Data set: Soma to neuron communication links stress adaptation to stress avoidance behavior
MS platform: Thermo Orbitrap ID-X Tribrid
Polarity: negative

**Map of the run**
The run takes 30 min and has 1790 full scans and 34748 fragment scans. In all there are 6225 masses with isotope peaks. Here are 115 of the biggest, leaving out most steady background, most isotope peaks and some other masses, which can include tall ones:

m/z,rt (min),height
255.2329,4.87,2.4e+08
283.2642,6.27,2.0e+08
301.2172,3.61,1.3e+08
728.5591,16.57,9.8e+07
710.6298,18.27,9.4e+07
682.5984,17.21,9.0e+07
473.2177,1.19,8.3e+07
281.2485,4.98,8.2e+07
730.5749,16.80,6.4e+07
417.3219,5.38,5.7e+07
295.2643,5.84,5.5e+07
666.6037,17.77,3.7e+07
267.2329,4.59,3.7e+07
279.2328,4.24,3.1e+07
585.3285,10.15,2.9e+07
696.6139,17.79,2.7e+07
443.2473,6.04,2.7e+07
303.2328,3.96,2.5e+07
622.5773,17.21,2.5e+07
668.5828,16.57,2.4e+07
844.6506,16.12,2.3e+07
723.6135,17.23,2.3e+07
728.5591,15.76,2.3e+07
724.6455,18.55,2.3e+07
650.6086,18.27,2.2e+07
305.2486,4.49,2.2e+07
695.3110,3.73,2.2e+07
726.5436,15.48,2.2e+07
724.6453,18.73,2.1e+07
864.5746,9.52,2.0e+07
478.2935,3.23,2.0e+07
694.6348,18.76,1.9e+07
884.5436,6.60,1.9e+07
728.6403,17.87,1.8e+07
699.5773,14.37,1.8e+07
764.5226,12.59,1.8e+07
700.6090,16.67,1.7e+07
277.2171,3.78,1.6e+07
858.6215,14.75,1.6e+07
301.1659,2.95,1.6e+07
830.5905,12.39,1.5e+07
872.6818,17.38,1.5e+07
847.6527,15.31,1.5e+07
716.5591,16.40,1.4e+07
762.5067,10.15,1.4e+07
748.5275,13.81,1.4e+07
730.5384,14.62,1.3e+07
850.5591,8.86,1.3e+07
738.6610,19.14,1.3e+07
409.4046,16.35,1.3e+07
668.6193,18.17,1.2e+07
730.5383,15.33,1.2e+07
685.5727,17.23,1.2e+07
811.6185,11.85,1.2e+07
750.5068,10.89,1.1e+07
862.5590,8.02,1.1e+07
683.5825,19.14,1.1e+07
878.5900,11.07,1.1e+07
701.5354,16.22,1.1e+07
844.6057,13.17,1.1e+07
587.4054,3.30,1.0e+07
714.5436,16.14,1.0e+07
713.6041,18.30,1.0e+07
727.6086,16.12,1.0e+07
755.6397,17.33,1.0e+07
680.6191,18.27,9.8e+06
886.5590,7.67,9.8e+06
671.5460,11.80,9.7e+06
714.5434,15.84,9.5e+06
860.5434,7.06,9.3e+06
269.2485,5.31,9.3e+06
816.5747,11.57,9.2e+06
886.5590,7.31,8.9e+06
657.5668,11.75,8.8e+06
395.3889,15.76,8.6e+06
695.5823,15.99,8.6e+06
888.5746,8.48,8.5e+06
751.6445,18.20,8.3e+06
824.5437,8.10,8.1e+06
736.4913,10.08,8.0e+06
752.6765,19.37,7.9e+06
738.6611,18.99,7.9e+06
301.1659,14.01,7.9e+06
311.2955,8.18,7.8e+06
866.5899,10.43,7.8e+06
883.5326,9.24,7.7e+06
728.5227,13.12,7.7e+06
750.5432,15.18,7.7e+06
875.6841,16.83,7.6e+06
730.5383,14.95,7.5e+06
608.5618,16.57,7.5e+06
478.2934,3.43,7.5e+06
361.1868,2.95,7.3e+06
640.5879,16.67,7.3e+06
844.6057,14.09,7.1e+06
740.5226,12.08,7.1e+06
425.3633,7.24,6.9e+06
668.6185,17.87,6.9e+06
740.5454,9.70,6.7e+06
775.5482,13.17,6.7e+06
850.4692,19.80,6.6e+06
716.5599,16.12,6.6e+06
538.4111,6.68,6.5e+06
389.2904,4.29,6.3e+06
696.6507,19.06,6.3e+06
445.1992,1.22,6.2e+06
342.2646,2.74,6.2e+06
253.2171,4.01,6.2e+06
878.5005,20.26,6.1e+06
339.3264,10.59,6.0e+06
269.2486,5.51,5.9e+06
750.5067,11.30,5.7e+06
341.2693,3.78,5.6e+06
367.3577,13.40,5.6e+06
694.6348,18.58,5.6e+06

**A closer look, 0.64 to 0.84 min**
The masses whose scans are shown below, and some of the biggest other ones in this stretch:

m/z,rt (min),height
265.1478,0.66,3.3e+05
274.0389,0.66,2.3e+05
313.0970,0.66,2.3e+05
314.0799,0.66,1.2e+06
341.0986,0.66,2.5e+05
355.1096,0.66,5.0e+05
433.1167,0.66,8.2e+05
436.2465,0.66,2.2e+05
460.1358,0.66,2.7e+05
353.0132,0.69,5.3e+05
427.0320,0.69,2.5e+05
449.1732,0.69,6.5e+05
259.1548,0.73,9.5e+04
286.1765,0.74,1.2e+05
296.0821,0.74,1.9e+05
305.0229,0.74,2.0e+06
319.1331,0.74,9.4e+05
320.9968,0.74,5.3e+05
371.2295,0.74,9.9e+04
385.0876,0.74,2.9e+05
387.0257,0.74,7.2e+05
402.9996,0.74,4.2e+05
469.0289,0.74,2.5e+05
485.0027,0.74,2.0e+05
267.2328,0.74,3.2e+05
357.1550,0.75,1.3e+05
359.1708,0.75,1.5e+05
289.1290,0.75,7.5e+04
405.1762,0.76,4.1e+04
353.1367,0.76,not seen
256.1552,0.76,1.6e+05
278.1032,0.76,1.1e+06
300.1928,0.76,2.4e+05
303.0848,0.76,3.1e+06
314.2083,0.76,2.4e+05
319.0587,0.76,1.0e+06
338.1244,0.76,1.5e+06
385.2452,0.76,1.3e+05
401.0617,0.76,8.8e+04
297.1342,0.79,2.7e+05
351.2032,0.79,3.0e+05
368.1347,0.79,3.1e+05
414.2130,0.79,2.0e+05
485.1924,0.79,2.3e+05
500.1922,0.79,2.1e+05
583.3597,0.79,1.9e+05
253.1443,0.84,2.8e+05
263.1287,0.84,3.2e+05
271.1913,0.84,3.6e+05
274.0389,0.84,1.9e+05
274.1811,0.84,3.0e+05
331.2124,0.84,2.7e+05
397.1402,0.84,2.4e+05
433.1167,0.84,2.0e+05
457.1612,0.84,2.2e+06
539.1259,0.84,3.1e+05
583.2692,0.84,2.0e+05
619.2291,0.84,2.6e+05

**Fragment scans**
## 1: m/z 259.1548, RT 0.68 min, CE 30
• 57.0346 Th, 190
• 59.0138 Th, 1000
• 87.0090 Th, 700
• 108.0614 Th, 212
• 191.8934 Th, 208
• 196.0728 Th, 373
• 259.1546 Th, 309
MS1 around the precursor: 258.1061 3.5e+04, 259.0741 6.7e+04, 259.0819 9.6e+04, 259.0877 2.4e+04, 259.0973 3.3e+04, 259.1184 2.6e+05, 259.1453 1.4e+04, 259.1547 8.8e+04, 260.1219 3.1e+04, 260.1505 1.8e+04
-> Tentative composition C13H23O5-. The spectrum may be mixed.
Assigned peaks: 57.0346 = C3H5O- | 59.0138 = C2H3O2- | 87.0090 = C3H3O3- | 259.1546 = C13H23O5- precursor

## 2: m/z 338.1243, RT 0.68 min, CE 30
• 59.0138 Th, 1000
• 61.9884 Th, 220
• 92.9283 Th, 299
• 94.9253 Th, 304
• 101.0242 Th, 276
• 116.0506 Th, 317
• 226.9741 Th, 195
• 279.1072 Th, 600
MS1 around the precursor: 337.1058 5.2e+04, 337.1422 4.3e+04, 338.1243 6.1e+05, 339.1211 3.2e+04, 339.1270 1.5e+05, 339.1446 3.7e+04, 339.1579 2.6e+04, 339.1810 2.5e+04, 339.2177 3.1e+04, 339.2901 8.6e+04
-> Tentative composition C16H20NO7-. Another ion of the same compound would help confirm this.
Assigned peaks: 59.0138 = C2H3O2- | 101.0242 = C4H5O3- | 116.0506 = C8H6N-

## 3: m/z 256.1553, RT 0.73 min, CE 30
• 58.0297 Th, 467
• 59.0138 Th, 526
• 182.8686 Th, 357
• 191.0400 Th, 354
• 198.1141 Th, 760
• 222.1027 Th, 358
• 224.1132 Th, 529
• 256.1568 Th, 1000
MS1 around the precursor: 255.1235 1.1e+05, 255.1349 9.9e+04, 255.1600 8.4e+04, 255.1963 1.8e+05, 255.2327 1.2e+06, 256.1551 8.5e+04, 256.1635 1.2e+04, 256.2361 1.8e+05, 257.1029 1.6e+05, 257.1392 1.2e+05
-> Tentative composition C13H22NO4-. A better scan would help confirm this. The spectrum may be mixed.
Assigned peaks: 58.0297 = C2H4NO- | 59.0138 = C2H3O2- | 198.1141 = C10H16NO3- (loss of C3H6O) | 256.1568 = C13H22NO4- precursor

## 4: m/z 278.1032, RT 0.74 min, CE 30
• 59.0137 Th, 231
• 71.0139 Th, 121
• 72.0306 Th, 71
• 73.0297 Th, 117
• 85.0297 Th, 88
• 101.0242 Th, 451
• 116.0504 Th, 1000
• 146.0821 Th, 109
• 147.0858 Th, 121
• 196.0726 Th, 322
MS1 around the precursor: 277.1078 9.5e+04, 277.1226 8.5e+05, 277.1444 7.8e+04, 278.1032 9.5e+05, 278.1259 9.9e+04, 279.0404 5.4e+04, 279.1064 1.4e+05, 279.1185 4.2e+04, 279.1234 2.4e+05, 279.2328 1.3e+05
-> Likely formula C14H17NO5 ([M-H]-, ion C14H16NO5-).
Structure candidates for C14H17NO5 [M-H]-, most likely first: iglu#1, OCC1OC(n2ccc3ccccc32)C(O)C(O)C1O: 0.42 | 2-[hydroxy(indol-1-yl)methyl]oxane-3,4,5-triol, OC1COC(C(O)n2ccc3ccccc32)C(O)C1O: 0.03 | not listed: 0.55
Assigned peaks: 59.0137 = C2H3O2- | 71.0139 = C3H3O2- | 73.0297 = C3H5O2- | 85.0297 = C4H5O2- | 101.0242 = C4H5O3- | 116.0504 = C8H6N- | 146.0821 = C6H12NO3-

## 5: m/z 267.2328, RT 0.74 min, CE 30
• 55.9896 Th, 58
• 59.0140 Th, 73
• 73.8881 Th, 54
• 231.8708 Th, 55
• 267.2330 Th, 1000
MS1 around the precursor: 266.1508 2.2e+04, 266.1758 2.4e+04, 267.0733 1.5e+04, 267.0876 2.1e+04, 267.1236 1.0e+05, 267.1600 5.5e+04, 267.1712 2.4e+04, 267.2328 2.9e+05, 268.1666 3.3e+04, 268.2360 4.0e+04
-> Ion formula C17H31O2-; adduct and structure open. Another ion of the same compound would help confirm this.
Assigned peaks: 59.0140 = C2H3O2- | 267.2330 = C17H31O2- precursor

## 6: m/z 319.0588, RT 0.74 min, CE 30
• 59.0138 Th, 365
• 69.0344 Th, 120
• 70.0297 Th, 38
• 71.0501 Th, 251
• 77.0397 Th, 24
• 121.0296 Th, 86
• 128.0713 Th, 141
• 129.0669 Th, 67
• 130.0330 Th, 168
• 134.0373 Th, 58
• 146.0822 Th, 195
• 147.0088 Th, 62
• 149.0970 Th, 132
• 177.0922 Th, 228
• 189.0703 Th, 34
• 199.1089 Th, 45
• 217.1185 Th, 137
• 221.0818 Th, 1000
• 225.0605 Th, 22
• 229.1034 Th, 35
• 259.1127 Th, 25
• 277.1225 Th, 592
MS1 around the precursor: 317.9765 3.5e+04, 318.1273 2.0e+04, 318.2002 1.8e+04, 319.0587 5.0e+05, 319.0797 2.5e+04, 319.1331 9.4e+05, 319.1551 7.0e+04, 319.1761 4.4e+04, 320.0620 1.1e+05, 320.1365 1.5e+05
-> Losses from the precursor: H3PO4 to 221.0818. No confident formula. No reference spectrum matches. The spectrum may be mixed.

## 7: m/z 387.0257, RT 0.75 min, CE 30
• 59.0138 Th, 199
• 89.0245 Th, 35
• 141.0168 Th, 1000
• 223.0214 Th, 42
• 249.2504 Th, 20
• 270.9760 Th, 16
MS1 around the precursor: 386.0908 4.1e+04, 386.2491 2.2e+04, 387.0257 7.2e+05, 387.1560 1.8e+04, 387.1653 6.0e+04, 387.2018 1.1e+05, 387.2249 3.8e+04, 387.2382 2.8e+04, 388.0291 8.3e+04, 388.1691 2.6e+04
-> Probably not a sample metabolite as such: salt cluster ion, C10H15O10Na4-.

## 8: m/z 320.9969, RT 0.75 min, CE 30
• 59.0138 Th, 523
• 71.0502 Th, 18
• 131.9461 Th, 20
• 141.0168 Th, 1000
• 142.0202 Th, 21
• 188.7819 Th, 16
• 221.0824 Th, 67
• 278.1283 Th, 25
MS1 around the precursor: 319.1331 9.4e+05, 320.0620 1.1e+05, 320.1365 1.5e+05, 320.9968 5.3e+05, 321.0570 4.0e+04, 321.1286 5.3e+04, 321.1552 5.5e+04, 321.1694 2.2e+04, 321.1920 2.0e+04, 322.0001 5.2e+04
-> Probably not a sample metabolite as such: salt cluster ion, C6H12O10PNa2-.

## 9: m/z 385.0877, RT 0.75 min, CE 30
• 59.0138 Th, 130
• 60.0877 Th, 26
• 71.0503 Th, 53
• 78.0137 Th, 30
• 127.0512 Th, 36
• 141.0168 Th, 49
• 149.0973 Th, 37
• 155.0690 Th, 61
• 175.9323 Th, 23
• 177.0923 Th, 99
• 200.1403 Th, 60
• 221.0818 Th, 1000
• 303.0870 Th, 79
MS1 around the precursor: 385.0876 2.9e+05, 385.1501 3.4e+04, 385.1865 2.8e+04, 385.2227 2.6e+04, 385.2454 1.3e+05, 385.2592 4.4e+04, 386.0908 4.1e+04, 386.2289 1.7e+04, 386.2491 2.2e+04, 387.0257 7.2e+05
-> No confident formula. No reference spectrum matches.

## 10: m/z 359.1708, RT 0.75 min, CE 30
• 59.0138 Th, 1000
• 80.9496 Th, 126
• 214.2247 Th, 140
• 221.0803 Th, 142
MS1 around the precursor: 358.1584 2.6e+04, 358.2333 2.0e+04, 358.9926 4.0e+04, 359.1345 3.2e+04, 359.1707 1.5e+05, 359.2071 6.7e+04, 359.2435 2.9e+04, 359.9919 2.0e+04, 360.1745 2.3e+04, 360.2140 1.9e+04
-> Tentative composition C17H27O8-. The spectrum may be mixed.
Assigned peaks: 59.0138 = C2H3O2-

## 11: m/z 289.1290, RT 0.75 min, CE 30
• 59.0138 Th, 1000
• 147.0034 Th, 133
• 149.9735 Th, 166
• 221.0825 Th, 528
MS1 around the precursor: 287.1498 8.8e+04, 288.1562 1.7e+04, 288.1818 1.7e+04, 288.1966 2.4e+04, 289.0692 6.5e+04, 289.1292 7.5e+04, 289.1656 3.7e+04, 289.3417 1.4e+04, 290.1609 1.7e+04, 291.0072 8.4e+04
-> Tentative composition C13H21O7-. The spectrum may be mixed.
Assigned peaks: 59.0138 = C2H3O2- | 221.0825 = C12H13O4-

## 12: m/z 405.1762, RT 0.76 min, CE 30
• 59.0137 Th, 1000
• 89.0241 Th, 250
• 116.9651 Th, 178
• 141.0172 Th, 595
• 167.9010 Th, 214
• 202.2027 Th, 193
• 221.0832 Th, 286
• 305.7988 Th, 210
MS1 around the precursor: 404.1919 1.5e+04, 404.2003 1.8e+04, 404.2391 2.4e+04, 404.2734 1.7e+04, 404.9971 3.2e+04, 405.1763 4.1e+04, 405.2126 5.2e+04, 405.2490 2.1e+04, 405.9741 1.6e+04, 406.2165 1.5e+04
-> Tentative composition C18H29O10-. The spectrum may be mixed.

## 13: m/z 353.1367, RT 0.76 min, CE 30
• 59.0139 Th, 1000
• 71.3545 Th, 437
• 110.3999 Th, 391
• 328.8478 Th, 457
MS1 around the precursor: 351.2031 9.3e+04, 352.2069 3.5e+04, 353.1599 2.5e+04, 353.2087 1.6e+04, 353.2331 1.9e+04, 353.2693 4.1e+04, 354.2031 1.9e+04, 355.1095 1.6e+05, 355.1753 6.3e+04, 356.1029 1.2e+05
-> Ion formula C15H26ClO7-; adduct and structure open. Another ion of the same compound would help confirm this. Some main peaks are unassigned, so the spectrum may be mixed.

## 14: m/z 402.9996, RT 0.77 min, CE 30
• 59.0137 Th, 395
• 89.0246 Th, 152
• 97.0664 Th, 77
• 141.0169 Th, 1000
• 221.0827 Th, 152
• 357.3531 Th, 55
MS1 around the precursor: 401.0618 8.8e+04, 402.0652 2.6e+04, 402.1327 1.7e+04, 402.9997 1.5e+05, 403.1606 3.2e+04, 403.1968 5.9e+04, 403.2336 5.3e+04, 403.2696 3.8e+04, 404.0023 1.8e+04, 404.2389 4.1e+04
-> Probably not a sample metabolite as such: salt cluster ion, C8H15O12PNa3-. The spectrum may be mixed.

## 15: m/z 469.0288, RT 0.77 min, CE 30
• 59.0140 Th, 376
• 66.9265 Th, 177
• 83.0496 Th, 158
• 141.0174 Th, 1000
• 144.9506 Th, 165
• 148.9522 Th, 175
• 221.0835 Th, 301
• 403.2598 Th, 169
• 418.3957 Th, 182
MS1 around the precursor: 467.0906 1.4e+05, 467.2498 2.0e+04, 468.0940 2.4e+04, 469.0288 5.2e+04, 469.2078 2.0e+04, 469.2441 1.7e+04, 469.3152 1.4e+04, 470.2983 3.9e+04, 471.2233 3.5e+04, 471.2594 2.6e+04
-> Probably not a sample metabolite as such: salt cluster ion, C12H18O12Na5-. A better scan would help confirm this.

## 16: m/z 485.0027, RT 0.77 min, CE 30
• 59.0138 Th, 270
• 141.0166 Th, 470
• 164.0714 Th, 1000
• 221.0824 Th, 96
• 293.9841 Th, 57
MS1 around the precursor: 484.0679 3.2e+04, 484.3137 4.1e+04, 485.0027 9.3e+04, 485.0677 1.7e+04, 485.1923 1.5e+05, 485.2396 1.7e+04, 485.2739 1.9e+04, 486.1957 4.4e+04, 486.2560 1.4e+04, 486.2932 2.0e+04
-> Probably not a sample metabolite as such: salt cluster ion, C10H18O14PNa4-. The spectrum may be mixed.

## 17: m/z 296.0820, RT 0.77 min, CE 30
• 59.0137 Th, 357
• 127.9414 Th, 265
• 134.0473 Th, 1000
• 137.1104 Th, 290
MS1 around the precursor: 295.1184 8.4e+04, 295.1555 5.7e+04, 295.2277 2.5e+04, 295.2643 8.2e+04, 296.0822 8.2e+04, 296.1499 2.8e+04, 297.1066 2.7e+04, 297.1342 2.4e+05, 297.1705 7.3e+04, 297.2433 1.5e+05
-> Likely formula C11H15N5O3S ([M-H]-, ion C11H14N5O3S-). A better scan would help confirm this.
Structure candidates for C11H15N5O3S [M-H]-, most likely first: 5'-methylthioadenosine, CSCC1OC(n2cnc3c(N)ncnc32)C(O)C1O: 0.23 | not listed: 0.77
Assigned peaks: 59.0137 = C2H3O2- | 134.0473 = C5H4N5-

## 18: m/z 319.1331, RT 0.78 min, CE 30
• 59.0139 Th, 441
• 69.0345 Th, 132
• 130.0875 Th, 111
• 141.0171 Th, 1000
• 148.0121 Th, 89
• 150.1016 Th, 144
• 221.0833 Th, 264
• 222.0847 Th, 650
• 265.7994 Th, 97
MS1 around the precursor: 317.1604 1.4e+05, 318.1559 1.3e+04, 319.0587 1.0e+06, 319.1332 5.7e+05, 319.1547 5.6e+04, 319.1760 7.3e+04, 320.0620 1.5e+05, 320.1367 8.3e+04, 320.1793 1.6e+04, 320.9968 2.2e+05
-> Ion formula C13H23N2O5S-; adduct and structure open. A better scan would help confirm this. The spectrum may be mixed.

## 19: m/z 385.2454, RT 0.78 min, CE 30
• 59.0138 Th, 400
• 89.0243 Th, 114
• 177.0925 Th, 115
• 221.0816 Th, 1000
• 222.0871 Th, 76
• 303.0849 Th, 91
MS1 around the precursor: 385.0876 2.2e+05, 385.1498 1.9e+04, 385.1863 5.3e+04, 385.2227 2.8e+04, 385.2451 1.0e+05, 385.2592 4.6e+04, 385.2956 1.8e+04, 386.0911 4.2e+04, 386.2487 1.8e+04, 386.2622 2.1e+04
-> No confident formula. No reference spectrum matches. The spectrum may be mixed.

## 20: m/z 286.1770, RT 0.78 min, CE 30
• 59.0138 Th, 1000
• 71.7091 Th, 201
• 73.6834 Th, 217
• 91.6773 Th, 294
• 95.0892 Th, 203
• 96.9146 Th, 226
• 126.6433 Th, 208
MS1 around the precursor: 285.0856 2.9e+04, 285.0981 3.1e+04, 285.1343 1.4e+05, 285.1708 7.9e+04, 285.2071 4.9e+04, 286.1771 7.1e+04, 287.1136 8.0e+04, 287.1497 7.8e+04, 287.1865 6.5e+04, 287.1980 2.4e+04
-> Tentative composition C13H24N3O4-. Some main peaks are unassigned, so the spectrum may be mixed.

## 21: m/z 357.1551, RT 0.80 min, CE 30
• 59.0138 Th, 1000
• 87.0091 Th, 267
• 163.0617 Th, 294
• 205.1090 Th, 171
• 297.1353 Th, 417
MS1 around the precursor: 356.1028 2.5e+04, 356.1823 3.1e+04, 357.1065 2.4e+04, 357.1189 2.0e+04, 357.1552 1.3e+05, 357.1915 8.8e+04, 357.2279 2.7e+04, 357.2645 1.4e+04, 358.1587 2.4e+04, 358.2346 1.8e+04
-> Ion formula C17H25O8-; adduct and structure open.
Assigned peaks: 59.0138 = C2H3O2- | 87.0091 = C3H3O3- | 163.0617 = C6H11O5- | 205.1090 = C9H17O5-

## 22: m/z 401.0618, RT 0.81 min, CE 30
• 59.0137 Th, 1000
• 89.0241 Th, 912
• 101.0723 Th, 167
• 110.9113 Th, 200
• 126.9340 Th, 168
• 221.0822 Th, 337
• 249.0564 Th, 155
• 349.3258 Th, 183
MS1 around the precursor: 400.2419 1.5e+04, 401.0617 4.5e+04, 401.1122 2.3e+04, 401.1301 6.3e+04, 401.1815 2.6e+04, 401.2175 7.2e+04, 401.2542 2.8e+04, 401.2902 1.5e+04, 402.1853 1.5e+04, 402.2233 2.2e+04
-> Tentative formulas, best first: C18H13N2O9-, score 0.40. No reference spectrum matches. The spectrum may be mixed.

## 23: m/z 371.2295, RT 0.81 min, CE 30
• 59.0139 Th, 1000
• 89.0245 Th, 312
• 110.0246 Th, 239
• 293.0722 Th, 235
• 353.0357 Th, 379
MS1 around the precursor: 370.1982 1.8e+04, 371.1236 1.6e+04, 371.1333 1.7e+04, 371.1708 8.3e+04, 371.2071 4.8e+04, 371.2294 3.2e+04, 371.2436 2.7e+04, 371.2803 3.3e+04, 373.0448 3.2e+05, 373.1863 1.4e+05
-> No confident formula. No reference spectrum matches. The spectrum may be mixed.

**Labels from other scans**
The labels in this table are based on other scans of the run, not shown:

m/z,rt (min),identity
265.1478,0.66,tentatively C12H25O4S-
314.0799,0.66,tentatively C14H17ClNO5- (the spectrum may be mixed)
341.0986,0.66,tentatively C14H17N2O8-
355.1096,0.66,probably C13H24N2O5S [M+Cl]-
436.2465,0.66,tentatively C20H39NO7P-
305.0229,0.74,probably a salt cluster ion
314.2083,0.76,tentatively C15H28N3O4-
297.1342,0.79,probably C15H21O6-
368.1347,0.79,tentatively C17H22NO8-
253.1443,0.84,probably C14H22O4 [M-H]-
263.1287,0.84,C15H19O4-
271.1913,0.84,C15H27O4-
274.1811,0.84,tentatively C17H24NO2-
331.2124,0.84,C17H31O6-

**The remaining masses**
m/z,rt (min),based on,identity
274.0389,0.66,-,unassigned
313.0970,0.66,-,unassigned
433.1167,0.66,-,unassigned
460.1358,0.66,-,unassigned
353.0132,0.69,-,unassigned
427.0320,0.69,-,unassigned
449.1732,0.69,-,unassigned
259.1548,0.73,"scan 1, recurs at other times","tentatively C13H23O5- (the spectrum may be mixed) (perhaps background, or a peak's tail)"
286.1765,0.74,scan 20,tentatively C13H24N3O4- (the spectrum may be mixed)
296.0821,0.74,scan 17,probably C11H15N5O3S [M-H]-
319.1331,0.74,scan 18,probably C13H23N2O5S- (the spectrum may be mixed)
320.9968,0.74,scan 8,probably a salt cluster ion
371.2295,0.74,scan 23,unassigned
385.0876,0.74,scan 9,unassigned
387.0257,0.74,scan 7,probably a salt cluster ion
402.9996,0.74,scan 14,probably a salt cluster ion
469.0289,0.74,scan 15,probably a salt cluster ion
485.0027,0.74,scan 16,probably a salt cluster ion
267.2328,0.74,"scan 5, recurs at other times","probably C17H31O2- (perhaps background, or a peak's tail)"
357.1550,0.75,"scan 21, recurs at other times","C17H25O8- (perhaps background, or a peak's tail)"
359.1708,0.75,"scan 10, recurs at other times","tentatively C17H27O8- (the spectrum may be mixed) (perhaps background, or a peak's tail)"
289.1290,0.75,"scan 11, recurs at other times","tentatively C13H21O7- (the spectrum may be mixed) (perhaps background, or a peak's tail)"
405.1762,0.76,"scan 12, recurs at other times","tentatively C18H29O10- (the spectrum may be mixed) (perhaps background, or a peak's tail)"
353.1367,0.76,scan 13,"probably C15H26ClO7- (the spectrum may be mixed) (not in the survey scan, so doubtful)"
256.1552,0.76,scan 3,tentatively C13H22NO4- (the spectrum may be mixed)
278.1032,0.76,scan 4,probably C14H17NO5 [M-H]-
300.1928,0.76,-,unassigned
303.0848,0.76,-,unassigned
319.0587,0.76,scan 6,unassigned
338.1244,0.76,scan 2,tentatively C16H20NO7-
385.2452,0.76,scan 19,unassigned
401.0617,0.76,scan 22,unassigned
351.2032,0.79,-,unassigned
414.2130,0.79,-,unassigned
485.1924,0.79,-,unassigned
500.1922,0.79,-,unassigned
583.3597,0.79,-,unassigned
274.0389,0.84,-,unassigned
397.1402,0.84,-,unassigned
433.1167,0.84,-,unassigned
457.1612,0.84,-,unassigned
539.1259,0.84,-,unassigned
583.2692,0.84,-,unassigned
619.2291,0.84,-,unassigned